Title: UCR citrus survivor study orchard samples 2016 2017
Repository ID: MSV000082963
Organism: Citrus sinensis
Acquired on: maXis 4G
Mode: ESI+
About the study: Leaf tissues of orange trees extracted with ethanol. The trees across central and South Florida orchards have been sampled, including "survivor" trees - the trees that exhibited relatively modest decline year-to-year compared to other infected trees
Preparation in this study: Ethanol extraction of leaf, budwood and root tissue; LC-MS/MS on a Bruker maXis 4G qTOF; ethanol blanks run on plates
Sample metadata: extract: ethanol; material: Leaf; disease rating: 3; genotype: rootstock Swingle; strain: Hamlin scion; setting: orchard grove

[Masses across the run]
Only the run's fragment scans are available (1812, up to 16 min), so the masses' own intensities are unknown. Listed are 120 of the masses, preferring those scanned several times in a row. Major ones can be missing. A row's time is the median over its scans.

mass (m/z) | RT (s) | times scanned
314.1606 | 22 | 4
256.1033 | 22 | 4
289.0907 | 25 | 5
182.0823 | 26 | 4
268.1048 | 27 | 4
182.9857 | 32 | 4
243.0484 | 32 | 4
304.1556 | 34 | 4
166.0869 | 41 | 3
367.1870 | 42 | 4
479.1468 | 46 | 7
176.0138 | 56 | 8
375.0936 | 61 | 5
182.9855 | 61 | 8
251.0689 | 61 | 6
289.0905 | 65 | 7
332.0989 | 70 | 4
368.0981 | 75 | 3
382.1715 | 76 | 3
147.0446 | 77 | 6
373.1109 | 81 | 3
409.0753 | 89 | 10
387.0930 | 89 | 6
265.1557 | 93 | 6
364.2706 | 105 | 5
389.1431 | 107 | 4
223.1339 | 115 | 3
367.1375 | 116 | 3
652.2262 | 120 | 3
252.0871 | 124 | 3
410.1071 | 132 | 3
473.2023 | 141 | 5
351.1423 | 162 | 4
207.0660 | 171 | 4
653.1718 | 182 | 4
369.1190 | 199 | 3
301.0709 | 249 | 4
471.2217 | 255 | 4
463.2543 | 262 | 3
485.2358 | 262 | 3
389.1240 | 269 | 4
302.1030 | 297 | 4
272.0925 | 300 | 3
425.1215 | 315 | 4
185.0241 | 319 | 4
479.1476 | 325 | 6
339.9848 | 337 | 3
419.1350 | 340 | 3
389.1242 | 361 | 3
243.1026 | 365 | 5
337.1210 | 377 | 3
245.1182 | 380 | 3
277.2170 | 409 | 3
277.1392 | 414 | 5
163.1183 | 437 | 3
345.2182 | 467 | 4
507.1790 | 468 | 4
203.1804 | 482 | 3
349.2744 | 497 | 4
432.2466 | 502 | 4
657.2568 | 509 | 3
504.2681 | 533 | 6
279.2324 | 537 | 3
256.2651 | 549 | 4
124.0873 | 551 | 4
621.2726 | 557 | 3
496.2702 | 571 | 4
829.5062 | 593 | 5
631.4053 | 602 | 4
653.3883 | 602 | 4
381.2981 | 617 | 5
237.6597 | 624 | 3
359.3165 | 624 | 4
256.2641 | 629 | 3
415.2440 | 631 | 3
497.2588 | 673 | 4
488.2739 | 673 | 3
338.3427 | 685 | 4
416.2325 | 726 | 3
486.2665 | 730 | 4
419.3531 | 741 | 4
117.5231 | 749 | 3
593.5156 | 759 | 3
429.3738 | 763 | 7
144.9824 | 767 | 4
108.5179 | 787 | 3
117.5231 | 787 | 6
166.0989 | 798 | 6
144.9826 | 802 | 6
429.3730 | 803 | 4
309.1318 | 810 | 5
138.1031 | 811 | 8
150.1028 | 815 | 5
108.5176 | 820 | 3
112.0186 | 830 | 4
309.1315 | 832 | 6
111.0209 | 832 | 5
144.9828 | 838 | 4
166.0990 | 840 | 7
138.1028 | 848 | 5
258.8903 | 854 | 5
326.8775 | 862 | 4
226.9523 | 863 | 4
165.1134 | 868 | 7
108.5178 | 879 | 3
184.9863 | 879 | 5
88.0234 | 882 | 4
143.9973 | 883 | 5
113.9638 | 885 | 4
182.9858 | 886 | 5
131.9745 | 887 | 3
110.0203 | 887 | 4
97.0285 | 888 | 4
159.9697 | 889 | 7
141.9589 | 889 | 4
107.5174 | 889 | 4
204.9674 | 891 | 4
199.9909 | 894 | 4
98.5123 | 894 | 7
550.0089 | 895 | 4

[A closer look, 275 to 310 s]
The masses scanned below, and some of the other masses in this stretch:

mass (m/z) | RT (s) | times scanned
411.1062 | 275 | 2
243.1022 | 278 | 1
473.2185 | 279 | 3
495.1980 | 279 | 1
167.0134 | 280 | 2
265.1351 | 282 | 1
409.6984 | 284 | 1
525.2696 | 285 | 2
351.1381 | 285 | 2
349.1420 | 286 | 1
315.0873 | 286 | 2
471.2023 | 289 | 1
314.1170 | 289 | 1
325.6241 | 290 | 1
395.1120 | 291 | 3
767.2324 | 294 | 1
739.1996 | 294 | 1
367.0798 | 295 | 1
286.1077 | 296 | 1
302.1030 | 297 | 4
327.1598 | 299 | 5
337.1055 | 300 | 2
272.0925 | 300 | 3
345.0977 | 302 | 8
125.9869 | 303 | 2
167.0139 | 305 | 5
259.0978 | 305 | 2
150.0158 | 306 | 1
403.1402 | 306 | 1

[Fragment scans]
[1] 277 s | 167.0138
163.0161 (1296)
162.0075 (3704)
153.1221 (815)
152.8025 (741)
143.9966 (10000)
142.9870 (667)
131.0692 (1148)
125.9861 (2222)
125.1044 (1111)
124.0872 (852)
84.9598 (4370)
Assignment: Probably not a sample metabolite as such: manganese adduct ion, MnC6H10NO+.

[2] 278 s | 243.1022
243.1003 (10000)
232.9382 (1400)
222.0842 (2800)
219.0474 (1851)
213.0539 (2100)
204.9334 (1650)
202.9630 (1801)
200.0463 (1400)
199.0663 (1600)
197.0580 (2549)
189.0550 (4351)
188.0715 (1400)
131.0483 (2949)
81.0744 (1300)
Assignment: Best ion formula, uncertain: C15H15O3+.

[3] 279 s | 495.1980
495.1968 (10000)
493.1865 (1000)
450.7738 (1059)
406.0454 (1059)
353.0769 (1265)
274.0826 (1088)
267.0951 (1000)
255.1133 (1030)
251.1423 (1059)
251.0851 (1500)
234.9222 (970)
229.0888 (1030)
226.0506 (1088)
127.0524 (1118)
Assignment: Best ion formula, uncertain: C26H32NaO8+. This ion alone may not settle the call.

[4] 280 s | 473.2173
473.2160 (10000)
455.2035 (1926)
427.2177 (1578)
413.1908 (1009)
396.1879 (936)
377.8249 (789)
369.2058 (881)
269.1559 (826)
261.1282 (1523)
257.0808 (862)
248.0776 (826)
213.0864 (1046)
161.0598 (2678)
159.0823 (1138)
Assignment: Best ion formula, uncertain: C26H33O8+.

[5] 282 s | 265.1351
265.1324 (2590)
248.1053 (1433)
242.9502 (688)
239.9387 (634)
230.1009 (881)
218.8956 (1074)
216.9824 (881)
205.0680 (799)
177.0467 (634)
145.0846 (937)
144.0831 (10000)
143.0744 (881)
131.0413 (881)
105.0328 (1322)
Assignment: Composition C17H17N2O+; not identified further. A better scan would help confirm this. Much of the strong signal is not assigned to this ion.

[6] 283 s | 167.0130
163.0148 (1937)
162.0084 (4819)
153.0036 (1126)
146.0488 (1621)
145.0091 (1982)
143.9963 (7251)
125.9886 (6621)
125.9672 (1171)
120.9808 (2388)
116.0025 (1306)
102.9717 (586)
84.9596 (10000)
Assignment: Reads as inorganic or metal-containing ion.

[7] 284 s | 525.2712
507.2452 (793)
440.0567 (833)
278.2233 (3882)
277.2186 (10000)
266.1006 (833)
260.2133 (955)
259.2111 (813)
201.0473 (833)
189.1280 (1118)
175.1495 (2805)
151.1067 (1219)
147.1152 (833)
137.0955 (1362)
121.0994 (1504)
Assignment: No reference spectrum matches. Formula: undetermined. Low-mass fragments fit 151.1067 C5H15N2O3+.

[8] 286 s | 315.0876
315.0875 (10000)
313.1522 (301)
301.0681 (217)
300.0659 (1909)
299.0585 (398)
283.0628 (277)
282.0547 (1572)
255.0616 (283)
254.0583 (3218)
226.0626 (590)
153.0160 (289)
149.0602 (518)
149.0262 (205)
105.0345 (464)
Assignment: C17H15O6+; most likely C17H14O6 as [M+H]+. No structure assigned.
Assigned peaks: m/z 105.0345 C7H5O+; m/z 149.0602 C9H9O2+; m/z 315.0875 precursor

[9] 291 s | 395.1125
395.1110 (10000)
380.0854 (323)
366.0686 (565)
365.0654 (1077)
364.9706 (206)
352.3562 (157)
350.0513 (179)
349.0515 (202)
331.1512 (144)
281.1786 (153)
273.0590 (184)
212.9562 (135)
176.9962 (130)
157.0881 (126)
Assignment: Composition C20H20NaO7+; not identified further. A better scan would help confirm this.

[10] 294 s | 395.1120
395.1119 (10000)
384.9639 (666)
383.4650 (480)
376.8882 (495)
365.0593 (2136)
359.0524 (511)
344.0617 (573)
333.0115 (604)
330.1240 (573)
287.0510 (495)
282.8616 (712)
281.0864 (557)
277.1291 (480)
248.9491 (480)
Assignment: Best ion formula, uncertain: C20H20NaO7+.

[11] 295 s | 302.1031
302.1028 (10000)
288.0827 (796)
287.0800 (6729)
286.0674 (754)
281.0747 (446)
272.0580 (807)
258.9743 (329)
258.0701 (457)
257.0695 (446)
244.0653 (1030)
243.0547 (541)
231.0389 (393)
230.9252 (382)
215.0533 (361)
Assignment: Composition C16H16NO5+; not identified further. A better scan would help confirm this.
Possible structures for C16H15NO5 [M+H]+ (probability): 22% Citpressine I, COc1cc(O)c2c(=O)c3ccc(O)c(OC)c3n(C)c2c1; 11% Citrusinine I, COc1cc(O)c2c(=O)c3cccc(O)c3n(C)c2c1OC; 7% 3-hydroxy-1,5,6-trimethoxy-10H-acridin-9-one, COc1ccc2c(=O)c3c(OC)cc(O)cc3[nH]c2c1OC; 6% 1,6-dihydroxy-2,3-dimethoxy-10-methylacridin-9-one, COc1cc2c(c(O)c1OC)c(=O)c1ccc(O)cc1n2C; 5% grandisine I, COc1cc(O)c2c(=O)c3ccc(OC)c(O)c3n(C)c2c1; 49% something else

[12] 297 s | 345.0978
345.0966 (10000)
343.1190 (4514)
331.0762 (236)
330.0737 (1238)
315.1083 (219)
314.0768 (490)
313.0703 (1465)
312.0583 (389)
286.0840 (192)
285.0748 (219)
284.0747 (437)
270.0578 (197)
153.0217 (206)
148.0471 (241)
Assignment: Composition C18H17O7+; not identified further. A better scan would help confirm this.

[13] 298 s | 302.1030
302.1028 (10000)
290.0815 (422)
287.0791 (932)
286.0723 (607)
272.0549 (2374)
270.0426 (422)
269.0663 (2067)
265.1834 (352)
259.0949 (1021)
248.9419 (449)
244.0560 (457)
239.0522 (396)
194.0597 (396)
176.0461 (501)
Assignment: [M+H]+ of C16H15NO5; a weak lead is 1,5-dihydroxy-2,3-dimethoxy-10-methyl-9-acridone, COc1cc2c(c(O)c1OC)c(=O)c1cccc(O)c1n2C or something close to it.
Assigned peaks: m/z 194.0597 C13H8NO+; m/z 259.0949 C15H15O4+; m/z 272.0549 C14H10NO5+; m/z 286.0723 C15H12NO5+; m/z 302.1028 precursor
Possible structures for C16H15NO5 [M+H]+ (probability): 31% 1,5-dihydroxy-2,3-dimethoxy-10-methyl-9-acridone, COc1cc2c(c(O)c1OC)c(=O)c1cccc(O)c1n2C; 12% Citrusinine I, COc1cc(O)c2c(=O)c3cccc(O)c3n(C)c2c1OC; 4% Citpressine I, COc1cc(O)c2c(=O)c3ccc(O)c(OC)c3n(C)c2c1; 53% something else

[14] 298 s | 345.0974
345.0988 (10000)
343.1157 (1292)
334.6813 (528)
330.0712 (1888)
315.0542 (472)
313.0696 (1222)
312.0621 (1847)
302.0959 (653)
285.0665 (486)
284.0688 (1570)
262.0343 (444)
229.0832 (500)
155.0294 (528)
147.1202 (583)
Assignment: C18H17O7+; most likely C18H16O7 as [M+H]+. No structure assigned.

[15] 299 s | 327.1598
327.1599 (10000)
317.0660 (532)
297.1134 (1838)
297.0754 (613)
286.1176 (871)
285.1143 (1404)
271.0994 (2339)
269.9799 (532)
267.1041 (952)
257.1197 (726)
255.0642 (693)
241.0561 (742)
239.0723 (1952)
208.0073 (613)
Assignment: Best ion formula, uncertain: C20H23O4+.

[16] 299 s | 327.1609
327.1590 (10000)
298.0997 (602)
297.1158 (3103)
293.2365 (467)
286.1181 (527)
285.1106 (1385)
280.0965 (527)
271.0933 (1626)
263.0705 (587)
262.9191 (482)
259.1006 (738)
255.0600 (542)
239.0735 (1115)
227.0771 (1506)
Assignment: Composition C20H23O4+; not identified further. A better scan would help confirm this.

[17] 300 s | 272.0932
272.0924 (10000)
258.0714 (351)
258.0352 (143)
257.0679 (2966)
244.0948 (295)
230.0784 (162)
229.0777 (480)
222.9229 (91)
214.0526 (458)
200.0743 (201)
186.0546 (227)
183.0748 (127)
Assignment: C15H14NO4+; most likely C15H13NO4 as [M+H]+. No structure assigned. A better scan would help confirm this.
Assigned peaks: m/z 186.0546 C11H8NO2+; m/z 244.0948 C14H14NO3+; m/z 272.0924 precursor

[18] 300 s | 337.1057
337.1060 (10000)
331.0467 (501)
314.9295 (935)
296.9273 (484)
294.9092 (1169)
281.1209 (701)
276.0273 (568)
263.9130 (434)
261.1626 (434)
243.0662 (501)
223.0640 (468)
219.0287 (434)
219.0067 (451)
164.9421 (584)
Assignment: Composition C18H18NaO5+; not identified further. This ion alone may not settle the call.

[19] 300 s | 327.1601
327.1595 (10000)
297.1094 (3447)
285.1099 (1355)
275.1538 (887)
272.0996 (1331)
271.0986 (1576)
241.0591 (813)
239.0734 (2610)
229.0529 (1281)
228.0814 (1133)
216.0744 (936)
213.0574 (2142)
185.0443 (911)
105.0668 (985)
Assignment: Best ion formula, uncertain: C20H23O4+.

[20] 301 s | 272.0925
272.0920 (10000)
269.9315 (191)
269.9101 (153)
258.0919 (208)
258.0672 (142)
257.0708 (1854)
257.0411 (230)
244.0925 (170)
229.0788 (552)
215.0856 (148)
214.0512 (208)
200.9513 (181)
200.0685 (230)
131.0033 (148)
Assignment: Composition C15H14NO4+; not identified further. A better scan would help confirm this.

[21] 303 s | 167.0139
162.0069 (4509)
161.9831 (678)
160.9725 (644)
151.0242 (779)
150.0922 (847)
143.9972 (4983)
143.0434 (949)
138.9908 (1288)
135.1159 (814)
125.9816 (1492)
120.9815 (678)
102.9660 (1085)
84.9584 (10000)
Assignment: Reads as inorganic or metal-containing ion.

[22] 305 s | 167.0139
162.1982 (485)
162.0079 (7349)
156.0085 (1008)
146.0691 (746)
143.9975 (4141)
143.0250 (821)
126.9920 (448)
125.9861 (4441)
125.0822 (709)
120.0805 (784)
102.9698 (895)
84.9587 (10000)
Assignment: Probably not a sample metabolite as such: manganese adduct ion, MnC6H10NO+.

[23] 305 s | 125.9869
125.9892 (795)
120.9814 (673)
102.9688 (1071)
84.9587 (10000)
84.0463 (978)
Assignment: Reads as inorganic or metal-containing ion.

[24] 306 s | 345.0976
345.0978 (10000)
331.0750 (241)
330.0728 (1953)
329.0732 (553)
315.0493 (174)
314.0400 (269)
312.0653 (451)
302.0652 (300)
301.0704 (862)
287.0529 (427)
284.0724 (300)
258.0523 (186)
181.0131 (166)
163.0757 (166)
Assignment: C18H17O7+; most likely C18H16O7 as [M+H]+. No structure assigned. Likely class: Flavonoids.
Assigned peaks: m/z 163.0757 C10H11O2+; m/z 181.0131 C8H5O5+; m/z 287.0529 C15H11O6+; m/z 301.0704 C16H13O6+; m/z 315.0493 C16H11O7+; m/z 345.0978 precursor
Possible structures for C18H16O7 [M+H]+ (probability): 11% Cirsilineol, COc1cc(-c2cc(=O)c3c(O)c(OC)c(OC)cc3o2)ccc1O; 6% COc1cc(C)c2c(c1O)C(=O)c1cc(OC)c(OC)c(O)c1C2=O; 4% Eupatorin, COc1ccc(-c2cc(=O)c3c(O)c(OC)c(OC)cc3o2)cc1O; 79% something else

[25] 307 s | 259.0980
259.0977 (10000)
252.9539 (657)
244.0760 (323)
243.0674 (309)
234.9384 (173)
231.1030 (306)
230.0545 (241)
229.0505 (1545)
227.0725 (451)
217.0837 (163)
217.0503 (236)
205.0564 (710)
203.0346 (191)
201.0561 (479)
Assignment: [M+H]+ of C15H14O4; a weak lead is Xanthoxyletin, COc1c2c(cc3oc(=O)ccc13)OC(C)(C)C=C2 or something close to it.
Assigned peaks: m/z 201.0561 C12H9O3+; m/z 203.0346 C11H7O4+; m/z 217.0503 C12H9O4+; m/z 217.0837 C13H13O3+; m/z 229.0505 C13H9O4+; m/z 231.1030 C14H15O3+; m/z 259.0977 precursor
Possible structures for C15H14O4 [M+H]+ (probability): 25% Xanthoxyletin, COc1c2c(cc3oc(=O)ccc13)OC(C)(C)C=C2; 12% 4-methoxy-8,8-dimethylpyrano[2,3-f]chromen-2-one, COc1cc(=O)oc2c3c(ccc12)OC(C)(C)C=C3; 6% Alloxanthoxyletin, COc1cc2oc(=O)ccc2c2c1C=CC(C)(C)O2; 5% 5-Methoxyseselin, COc1cc2c(c3oc(=O)ccc13)C=CC(C)(C)O2; 52% something else

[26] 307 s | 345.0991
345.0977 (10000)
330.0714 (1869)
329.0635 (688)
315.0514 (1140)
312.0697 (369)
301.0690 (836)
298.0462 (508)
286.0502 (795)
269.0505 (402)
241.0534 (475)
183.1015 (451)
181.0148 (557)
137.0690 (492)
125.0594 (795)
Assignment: Composition C18H17O7+; not identified further. A better scan would help confirm this.

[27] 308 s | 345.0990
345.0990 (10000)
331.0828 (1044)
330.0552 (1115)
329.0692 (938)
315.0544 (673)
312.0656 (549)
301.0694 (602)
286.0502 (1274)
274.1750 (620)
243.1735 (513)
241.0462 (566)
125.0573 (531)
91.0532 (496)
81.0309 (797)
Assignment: Composition C18H17O7+; not identified further. A better scan would help confirm this.

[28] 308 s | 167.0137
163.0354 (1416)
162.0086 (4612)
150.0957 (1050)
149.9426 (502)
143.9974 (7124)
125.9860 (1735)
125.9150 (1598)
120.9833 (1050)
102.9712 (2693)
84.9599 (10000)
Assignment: Probably not a sample metabolite as such: manganese adduct ion, MnC6H10NO+.

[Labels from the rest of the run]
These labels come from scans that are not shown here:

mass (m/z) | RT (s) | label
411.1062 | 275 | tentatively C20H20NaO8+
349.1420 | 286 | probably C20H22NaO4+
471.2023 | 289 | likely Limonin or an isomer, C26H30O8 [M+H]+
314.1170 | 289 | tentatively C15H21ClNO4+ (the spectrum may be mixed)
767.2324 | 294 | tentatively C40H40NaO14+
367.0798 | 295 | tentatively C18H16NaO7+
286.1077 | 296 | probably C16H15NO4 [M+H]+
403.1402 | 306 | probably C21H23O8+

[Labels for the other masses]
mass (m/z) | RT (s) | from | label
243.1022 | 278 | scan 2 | tentatively C15H15O3+
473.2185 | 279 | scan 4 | tentatively C26H33O8+
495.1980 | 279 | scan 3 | tentatively C26H32NaO8+
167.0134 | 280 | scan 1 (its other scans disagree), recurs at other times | probably a manganese adduct ion (perhaps background, or a peak's tail)
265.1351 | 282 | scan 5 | probably C17H17N2O+ (the spectrum may be mixed)
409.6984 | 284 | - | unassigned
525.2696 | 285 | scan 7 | unassigned
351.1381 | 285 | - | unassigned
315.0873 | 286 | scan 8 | probably C17H14O6 [M+H]+
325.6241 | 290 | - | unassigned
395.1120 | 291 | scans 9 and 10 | probably C20H20NaO7+
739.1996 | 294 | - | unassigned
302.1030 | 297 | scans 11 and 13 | tentatively 1,5-dihydroxy-2,3-dimethoxy-10-methyl-9-acridone or an isomer, C16H15NO5 [M+H]+
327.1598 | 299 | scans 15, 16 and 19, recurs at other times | tentatively C20H23O4+ (perhaps background, or a peak's tail)
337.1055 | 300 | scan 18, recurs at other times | probably C18H18NaO5+ (perhaps background, or a peak's tail)
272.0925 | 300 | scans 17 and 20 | probably C15H13NO4 [M+H]+
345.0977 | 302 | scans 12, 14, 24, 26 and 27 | probably C18H16O7 [M+H]+
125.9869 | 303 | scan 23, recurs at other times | probably an inorganic or metal-containing ion (perhaps background, or a peak's tail)
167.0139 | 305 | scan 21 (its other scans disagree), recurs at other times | probably an inorganic or metal-containing ion (perhaps background, or a peak's tail)
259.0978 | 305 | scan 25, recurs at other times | tentatively Xanthoxyletin or an isomer, C15H14O4 [M+H]+ (perhaps background, or a peak's tail)
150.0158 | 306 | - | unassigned